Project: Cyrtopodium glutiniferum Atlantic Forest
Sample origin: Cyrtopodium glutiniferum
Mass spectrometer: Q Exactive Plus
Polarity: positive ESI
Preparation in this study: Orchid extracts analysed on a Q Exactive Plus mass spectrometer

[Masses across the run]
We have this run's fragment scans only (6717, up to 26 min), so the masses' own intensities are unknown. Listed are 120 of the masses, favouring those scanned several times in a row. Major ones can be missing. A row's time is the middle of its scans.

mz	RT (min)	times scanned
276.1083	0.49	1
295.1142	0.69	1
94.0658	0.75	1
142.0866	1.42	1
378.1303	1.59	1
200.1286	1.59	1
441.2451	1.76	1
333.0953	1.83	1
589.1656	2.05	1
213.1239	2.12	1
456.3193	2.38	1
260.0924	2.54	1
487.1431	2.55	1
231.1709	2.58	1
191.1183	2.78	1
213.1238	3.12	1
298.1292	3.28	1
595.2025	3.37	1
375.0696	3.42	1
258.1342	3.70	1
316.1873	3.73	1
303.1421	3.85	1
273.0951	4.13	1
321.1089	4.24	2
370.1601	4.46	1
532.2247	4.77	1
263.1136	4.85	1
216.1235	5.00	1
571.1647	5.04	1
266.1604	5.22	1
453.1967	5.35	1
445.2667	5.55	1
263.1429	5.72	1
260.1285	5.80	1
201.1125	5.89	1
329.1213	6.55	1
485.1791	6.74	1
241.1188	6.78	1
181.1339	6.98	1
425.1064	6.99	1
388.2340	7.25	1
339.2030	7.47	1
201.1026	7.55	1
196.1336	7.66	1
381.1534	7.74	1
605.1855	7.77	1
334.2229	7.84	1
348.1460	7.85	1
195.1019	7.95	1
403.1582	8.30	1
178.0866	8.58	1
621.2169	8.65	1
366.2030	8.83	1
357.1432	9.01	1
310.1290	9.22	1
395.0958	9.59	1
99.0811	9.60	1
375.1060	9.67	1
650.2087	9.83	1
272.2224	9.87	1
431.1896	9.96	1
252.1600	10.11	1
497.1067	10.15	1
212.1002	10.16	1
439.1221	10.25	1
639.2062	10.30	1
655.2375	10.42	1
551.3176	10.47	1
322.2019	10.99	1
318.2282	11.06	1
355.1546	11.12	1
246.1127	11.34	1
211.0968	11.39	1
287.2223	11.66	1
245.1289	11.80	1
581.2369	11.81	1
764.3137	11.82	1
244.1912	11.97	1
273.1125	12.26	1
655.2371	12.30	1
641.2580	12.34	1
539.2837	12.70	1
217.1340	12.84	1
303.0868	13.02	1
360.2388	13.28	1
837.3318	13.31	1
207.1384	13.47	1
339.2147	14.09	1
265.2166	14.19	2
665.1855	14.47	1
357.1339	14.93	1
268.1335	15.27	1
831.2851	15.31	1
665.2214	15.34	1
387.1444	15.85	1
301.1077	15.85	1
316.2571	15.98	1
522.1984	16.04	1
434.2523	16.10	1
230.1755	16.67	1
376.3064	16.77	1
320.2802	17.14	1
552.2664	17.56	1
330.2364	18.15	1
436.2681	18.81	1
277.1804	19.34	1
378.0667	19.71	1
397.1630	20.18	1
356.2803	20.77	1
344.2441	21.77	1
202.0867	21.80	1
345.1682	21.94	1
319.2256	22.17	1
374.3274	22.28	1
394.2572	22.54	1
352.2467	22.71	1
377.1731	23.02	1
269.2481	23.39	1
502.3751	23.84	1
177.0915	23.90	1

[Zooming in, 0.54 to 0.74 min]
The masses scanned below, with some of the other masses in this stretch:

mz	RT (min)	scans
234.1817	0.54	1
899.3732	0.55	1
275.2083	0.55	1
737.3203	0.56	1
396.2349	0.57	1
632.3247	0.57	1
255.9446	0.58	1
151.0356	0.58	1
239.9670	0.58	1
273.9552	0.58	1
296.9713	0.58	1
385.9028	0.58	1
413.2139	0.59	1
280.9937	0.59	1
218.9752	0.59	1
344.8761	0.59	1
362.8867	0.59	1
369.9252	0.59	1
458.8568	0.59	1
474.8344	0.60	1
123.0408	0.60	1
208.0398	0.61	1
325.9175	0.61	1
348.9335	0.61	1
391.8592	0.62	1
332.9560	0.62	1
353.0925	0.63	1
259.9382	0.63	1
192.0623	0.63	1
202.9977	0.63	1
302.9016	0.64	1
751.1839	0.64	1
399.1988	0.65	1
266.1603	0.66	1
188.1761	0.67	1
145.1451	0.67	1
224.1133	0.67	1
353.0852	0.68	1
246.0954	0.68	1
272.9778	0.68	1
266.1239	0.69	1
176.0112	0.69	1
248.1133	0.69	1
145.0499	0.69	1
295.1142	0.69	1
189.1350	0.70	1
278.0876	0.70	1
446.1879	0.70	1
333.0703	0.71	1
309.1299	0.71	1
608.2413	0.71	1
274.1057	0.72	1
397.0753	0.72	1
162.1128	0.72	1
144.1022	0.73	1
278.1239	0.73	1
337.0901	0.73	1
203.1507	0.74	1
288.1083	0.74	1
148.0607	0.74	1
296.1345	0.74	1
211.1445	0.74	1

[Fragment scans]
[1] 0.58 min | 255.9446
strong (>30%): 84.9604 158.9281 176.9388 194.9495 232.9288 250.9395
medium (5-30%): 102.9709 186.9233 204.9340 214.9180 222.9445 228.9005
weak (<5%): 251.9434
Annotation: Reads as inorganic or metal-containing ion.

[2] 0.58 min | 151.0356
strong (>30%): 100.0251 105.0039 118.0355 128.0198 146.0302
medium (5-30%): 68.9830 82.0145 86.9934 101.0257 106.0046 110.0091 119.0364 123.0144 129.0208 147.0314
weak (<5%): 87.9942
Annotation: Probably not a sample metabolite as such: magnesium adduct ion, MgC5H7N2O2+.

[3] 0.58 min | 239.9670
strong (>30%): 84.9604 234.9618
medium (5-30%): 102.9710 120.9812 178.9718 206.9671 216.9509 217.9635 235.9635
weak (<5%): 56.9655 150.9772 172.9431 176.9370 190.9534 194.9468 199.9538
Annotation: Reads as inorganic or metal-containing ion.

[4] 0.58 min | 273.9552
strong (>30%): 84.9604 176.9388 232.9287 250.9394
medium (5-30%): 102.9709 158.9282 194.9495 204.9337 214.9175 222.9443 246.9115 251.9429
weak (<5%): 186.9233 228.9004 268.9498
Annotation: Reads as inorganic or metal-containing ion.

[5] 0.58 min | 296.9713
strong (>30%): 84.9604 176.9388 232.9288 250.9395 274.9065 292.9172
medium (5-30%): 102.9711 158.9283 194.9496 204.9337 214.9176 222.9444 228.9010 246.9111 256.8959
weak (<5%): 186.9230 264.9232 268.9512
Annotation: Reads as inorganic or metal-containing ion.

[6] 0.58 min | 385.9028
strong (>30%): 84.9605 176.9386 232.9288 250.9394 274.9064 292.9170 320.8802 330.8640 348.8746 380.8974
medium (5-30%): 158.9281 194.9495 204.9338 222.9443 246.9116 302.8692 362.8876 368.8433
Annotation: Reads as inorganic or metal-containing ion.

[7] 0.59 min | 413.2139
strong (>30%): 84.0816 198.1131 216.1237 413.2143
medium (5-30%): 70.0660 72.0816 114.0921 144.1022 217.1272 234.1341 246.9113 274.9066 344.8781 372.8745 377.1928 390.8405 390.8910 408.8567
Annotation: C16H33N2O10+; most likely C16H32N2O10 as [M+H]+. No structure assigned. Likely class: Organooxygen compounds.
Peaks: 413.2143: precursor; 234.1341: C10H20NO5+; 216.1237: C10H18NO4+; 198.1131: C10H16NO3+; 144.1022: C7H14NO2+; 114.0921: C6H12NO+; 84.0816: C5H10N+; 72.0816: C4H10N+; 70.0660: C4H8N+

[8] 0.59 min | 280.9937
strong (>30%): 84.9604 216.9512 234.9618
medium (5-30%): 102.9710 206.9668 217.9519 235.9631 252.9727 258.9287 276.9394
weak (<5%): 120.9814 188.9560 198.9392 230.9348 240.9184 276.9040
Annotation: Reads as inorganic or metal-containing ion.

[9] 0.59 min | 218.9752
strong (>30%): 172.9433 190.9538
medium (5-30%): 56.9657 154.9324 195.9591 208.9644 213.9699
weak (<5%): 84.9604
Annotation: Reads as inorganic or metal-containing ion.

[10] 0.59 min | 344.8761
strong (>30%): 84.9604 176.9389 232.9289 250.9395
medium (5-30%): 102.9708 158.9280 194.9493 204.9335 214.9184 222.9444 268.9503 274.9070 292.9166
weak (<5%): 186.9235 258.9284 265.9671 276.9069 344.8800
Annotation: Reads as inorganic or metal-containing ion.

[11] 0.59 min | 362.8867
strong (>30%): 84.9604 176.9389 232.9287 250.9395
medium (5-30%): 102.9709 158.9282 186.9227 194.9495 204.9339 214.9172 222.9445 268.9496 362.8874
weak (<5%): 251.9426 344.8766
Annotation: Reads as inorganic or metal-containing ion.

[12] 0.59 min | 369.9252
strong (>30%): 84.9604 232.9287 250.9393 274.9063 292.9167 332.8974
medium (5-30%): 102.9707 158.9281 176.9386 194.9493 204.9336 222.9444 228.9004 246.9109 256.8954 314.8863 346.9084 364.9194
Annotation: Reads as inorganic or metal-containing ion.

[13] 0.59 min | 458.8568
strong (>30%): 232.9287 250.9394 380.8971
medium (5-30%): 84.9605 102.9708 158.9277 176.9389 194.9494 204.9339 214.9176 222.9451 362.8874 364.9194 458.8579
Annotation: Reads as inorganic or metal-containing ion.

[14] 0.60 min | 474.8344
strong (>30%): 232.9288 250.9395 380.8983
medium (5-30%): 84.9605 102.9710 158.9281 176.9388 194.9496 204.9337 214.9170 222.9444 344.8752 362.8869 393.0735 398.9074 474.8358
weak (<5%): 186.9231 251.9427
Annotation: Reads as inorganic or metal-containing ion.

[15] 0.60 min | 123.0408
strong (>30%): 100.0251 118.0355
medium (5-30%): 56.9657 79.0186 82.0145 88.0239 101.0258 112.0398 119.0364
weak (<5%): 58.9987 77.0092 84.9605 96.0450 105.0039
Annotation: Probably not a sample metabolite as such: magnesium adduct ion, MgC4H7N2O+.

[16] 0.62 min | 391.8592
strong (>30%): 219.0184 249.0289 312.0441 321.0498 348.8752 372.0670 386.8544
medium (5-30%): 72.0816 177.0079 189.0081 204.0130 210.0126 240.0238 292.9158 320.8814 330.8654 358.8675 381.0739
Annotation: Fragments with one fitting formula: 72.0816 C4H10N+.

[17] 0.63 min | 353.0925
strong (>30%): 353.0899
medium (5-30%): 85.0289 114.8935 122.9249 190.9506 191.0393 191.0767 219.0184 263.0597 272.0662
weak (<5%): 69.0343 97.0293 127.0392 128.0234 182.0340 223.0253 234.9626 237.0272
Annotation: Precursor loses C6H10O5 to 191.0393. Fragments with one fitting formula: 97.0293 C5H5O2+, 85.0289 C4H5O2+, 69.0343 C4H5O+.

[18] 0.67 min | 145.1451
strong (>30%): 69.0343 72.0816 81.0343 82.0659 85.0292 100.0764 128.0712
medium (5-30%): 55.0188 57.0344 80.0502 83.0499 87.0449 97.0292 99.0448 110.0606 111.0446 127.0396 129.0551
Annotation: Ion formula probably C6H17N4+. The call may need more than this one scan. Some main peaks are unassigned, so the spectrum may be mixed.

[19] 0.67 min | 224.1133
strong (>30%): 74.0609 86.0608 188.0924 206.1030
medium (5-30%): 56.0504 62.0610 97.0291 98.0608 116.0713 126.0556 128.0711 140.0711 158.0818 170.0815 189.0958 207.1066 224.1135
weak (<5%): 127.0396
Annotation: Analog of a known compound (CC(NC(C=O)C(O)C(O)C(O)CO)C(O)O); mass difference -30.0106, -CH2O. That gives C8H17NO6 ([M+H]+). The scaffold is a hypothesis.
Peaks: 224.1135: precursor; 206.1030: C8H16NO5+ (loss of H2O); 188.0924: C8H14NO4+ (loss of 2 H2O); 170.0815: C8H12NO3+ (loss of 3 H2O); 158.0818: C7H12NO3+; 140.0711: C7H10NO2+; 128.0711: C6H10NO2+; 127.0396: C6H7O3+; 126.0556: C6H8NO2+; 116.0713: C5H10NO2+; 98.0608: C5H8NO+; 97.0291: C5H5O2+; 86.0608: C4H8NO+; 74.0609: C3H8NO+; 62.0610: C2H8NO+

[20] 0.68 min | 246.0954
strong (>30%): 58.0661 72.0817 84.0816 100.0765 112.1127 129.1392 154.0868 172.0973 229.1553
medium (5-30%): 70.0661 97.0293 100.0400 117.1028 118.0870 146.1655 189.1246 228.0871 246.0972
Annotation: Elutes with scan 19, and together they fit one molecule, C8H17NO6, as [M+H]+ there and [M+Na]+ here. So this ion is probably C8H17NNaO6+.
Peaks: 246.0972: precursor; 172.0973: C8H14NO3+; 154.0868: C8H12NO2+; 118.0870: C5H12NO2+; 100.0765: C5H10NO+; 100.0400: C4H6NO2+; 97.0293: C5H5O2+; 84.0816: C5H10N+; 72.0817: C4H10N+; 70.0661: C4H8N+; 58.0661: C3H8N+

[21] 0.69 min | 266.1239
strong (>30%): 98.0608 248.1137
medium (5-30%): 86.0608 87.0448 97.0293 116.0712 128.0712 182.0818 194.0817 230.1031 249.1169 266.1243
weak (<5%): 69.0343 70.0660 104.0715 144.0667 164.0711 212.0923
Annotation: C10H20NO7+; most likely C10H19NO7 as [M+H]+. No structure assigned. Likely class: Carboxylic acids and derivatives.
Structure candidates for C10H19NO7 [M+H]+, most likely first: 27% 1-[(3-carboxypropyl)amino]-1-deoxy-fructofuranose, O=C(O)CCCNCC1(O)OC(CO)C(O)C1O; 9% O=C(O)CCCNCC1(O)OCC(O)C(O)C1O; 6% O=C(O)CCCNC1C(O)OC(CO)C(O)C1O; 4% O=C(O)CCCNCC(=O)C(O)C(O)C(O)CO; 3% O=C(O)CCCNCC1OC(O)(CO)C(O)C1O; 51% not listed
Peaks: 266.1243: precursor; 248.1137: C10H18NO6+ (loss of H2O); 230.1031: C10H16NO5+ (loss of 2 H2O); 212.0923: C10H14NO4+ (loss of 3 H2O); 194.0817: C10H12NO3+; 182.0818: C9H12NO3+; 128.0712: C6H10NO2+; 116.0712: C5H10NO2+; 104.0715: C4H10NO2+; 98.0608: C5H8NO+; 97.0293: C5H5O2+; 87.0448: C4H7O2+; 86.0608: C4H8NO+; 69.0343: C4H5O+

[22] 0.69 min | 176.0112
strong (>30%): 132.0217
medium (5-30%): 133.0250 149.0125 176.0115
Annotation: Ion formula C7H7KNO2+; adduct and structure open. Likely class: Pyridines and derivatives. This ion alone may not settle the call.
Peaks: 176.0115: precursor; 132.0217: C6H7KN+ (loss of CO2)

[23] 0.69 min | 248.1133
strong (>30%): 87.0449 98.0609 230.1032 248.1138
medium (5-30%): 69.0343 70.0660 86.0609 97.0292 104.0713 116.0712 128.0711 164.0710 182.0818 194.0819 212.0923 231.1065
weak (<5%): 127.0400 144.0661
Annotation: Comes out with scan 21, and the two masses fit one molecule, C10H19NO7, as [M+H]+ there and [M+H-H2O]+ here. So this ion is probably C10H18NO6+.
Peaks: 248.1138: precursor; 230.1032: C10H16NO5+ (loss of H2O); 212.0923: C10H14NO4+ (loss of 2 H2O); 194.0819: C10H12NO3+ (loss of 3 H2O); 182.0818: C9H12NO3+; 164.0710: C9H10NO2+; 144.0661: C6H10NO3+; 128.0711: C6H10NO2+; 127.0400: C6H7O3+; 116.0712: C5H10NO2+; 104.0713: C4H10NO2+; 98.0609: C5H8NO+; 97.0292: C5H5O2+; 87.0449: C4H7O2+; 86.0609: C4H8NO+; 70.0660: C4H8N+; 69.0343: C4H5O+

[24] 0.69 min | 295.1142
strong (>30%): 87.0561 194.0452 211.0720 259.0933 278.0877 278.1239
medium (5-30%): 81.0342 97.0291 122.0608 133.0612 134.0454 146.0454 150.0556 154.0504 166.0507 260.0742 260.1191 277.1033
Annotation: C10H19N2O8+; most likely C10H18N2O8 as [M+H]+. No structure assigned.
Structure candidates for C10H18N2O8 [M+H]+, most likely first: 19% Fructose-asparagine, NC(=O)CC(NCC(=O)C(O)C(O)C(O)CO)C(=O)O; 3% NC(=O)CC(NC(C=O)C(O)C(O)C(O)CO)C(=O)O (in silico); 78% not listed
Peaks: 278.0877: C10H16NO8+ (loss of NH3); 259.0933: C10H15N2O6+ (loss of 2 H2O); 211.0720: C9H11N2O4+; 194.0452: C9H8NO4+; 166.0507: C8H8NO3+; 154.0504: C7H8NO3+; 150.0556: C8H8NO2+; 146.0454: C5H8NO4+; 134.0454: C4H8NO4+; 133.0612: C4H9N2O3+; 122.0608: C7H8NO+; 97.0291: C5H5O2+; 87.0561: C3H7N2O+; 81.0342: C5H5O+

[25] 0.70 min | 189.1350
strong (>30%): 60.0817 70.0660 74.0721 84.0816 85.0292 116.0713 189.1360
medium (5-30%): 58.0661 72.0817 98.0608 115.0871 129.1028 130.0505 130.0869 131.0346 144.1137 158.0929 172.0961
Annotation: Ion formula C7H17N4O2+; adduct and structure open. Likely class: Carboxylic acids and derivatives.
Peaks: 189.1360: precursor; 158.0929: C6H12N3O2+ (loss of CH5N); 144.1137: C6H14N3O+ (loss of CH3NO); 130.0869: C6H12NO2+ (loss of CH5N3); 129.1028: C6H13N2O+ (loss of CH4N2O); 116.0713: C5H10NO2+ (loss of C2H7N3); 115.0871: C5H11N2O+ (loss of C2H6N2O); 98.0608: C5H8NO+ (loss of C2H9N3O); 85.0292: C4H5O2+; 84.0816: C5H10N+; 72.0817: C4H10N+; 70.0660: C4H8N+; 60.0817: C3H10N+; 58.0661: C3H8N+

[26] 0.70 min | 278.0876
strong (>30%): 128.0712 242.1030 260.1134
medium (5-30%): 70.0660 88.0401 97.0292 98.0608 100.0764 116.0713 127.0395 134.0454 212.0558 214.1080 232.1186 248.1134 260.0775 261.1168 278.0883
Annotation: Elutes with scan 24, and together they fit one molecule, C10H18N2O8, as [M+H]+ there and [M+H-NH3]+ here. The ion is then C10H16NO8+.

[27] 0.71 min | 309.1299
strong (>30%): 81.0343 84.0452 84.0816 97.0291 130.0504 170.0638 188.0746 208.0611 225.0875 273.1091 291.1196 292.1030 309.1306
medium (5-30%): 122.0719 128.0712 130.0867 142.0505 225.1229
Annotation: C11H21N2O8+; most likely C11H20N2O8 as [M+H]+. No structure assigned. Likely class: Carboxylic acids and derivatives.
Structure candidates for C11H20N2O8 [M+H]+, most likely first: 14% NC(=O)CCC(NCC(=O)C(O)C(O)C(O)CO)C(=O)O; 86% not listed
Peaks: 309.1306: precursor; 291.1196: C11H19N2O7+ (loss of H2O); 273.1091: C11H17N2O6+ (loss of 2 H2O); 225.0875: C10H13N2O4+; 208.0611: C10H10NO4+; 142.0505: C6H8NO3+; 130.0867: C6H12NO2+; 130.0504: C5H8NO3+; 128.0712: C6H10NO2+; 97.0291: C5H5O2+; 84.0816: C5H10N+; 84.0452: C4H6NO+; 81.0343: C5H5O+

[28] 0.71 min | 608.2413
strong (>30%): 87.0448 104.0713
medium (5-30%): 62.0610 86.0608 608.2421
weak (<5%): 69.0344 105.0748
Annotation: Formula candidates: C22H42NO18+ 0.70. If C22H42NO18+: assigned product ions: 104.0713 C4H10NO2+, 87.0448 C4H7O2+, 86.0608 C4H8NO+, 62.0610 C2H8NO+.

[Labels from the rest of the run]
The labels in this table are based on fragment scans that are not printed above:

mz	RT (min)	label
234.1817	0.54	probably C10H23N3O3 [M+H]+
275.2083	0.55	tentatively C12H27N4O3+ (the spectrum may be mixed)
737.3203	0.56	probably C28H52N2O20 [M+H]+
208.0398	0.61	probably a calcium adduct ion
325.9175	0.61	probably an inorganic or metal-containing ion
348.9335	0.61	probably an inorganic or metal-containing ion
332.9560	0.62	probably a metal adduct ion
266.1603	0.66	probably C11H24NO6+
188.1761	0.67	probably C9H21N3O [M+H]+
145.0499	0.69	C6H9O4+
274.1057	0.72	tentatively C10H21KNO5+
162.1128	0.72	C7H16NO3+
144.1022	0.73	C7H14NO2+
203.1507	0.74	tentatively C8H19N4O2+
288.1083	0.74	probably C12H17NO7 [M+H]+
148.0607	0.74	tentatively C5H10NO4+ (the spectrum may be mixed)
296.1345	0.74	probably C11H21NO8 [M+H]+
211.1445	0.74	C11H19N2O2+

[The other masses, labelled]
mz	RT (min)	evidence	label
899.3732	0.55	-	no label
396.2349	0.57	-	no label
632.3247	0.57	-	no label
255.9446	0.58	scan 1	probably an inorganic or metal-containing ion
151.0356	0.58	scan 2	probably a magnesium adduct ion
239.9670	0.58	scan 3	probably an inorganic or metal-containing ion
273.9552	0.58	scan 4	probably an inorganic or metal-containing ion
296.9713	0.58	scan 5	probably an inorganic or metal-containing ion
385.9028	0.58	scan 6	probably an inorganic or metal-containing ion
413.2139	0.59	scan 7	probably C16H32N2O10 [M+H]+
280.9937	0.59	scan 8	probably an inorganic or metal-containing ion
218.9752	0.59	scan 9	probably an inorganic or metal-containing ion
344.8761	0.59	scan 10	probably an inorganic or metal-containing ion
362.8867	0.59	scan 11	probably an inorganic or metal-containing ion
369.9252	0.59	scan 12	probably an inorganic or metal-containing ion
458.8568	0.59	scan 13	probably an inorganic or metal-containing ion
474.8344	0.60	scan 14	probably an inorganic or metal-containing ion
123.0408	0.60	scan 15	probably a magnesium adduct ion
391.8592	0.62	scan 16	no label
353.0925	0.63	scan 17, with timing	probably [M+2Na-H]+ of the molecule that gives 309.1299 (C11H20N2O8)
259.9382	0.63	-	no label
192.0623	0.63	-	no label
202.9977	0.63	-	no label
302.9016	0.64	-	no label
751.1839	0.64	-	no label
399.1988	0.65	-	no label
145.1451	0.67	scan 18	tentatively C6H17N4+ (the spectrum may be mixed)
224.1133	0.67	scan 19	probably C8H17NO6 [M+H]+
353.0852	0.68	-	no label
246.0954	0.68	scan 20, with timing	probably [M+Na]+ of the molecule that gives 224.1133 (C8H17NO6)
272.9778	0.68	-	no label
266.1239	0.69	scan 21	probably C10H19NO7 [M+H]+
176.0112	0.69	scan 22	probably C7H7KNO2+
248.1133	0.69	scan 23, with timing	probably [M+H-H2O]+ of the molecule that gives 266.1239 (C10H19NO7)
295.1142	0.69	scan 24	probably C10H18N2O8 [M+H]+
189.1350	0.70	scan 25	C7H17N4O2+
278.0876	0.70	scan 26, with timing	probably [M+H-NH3]+ of the molecule that gives 295.1142 (C10H18N2O8)
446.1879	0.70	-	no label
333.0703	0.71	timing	probably [M+K]+ of the molecule that gives 295.1142 (C10H18N2O8)
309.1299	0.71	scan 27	probably C11H20N2O8 [M+H]+
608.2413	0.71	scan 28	no label
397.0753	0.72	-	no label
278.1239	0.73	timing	probably [M+H-H2O]+ of the molecule that gives 296.1345 (C11H21NO8)
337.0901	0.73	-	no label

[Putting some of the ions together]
- At 0.67 min, 2 masses probably come from one molecule, C8H17NO6: 224.1133 [M+H]+ and 246.0954 [M+Na]+.
- At 0.69 min, 2 masses probably come from one molecule, C10H19NO7: 266.1239 [M+H]+ and 248.1133 [M+H-H2O]+.
- At 0.69 min, 3 masses probably come from one molecule, C10H18N2O8: 295.1142 [M+H]+, 333.0703 [M+K]+ and 278.0876 [M+H-NH3]+.
- At 0.71 min, 2 masses probably come from one molecule, C11H20N2O8: 309.1299 [M+H]+ and 353.0925 [M+2Na-H]+.
- At 0.74 min, 2 masses probably come from one molecule, C11H21NO8: 296.1345 [M+H]+ and 278.1239 [M+H-H2O]+.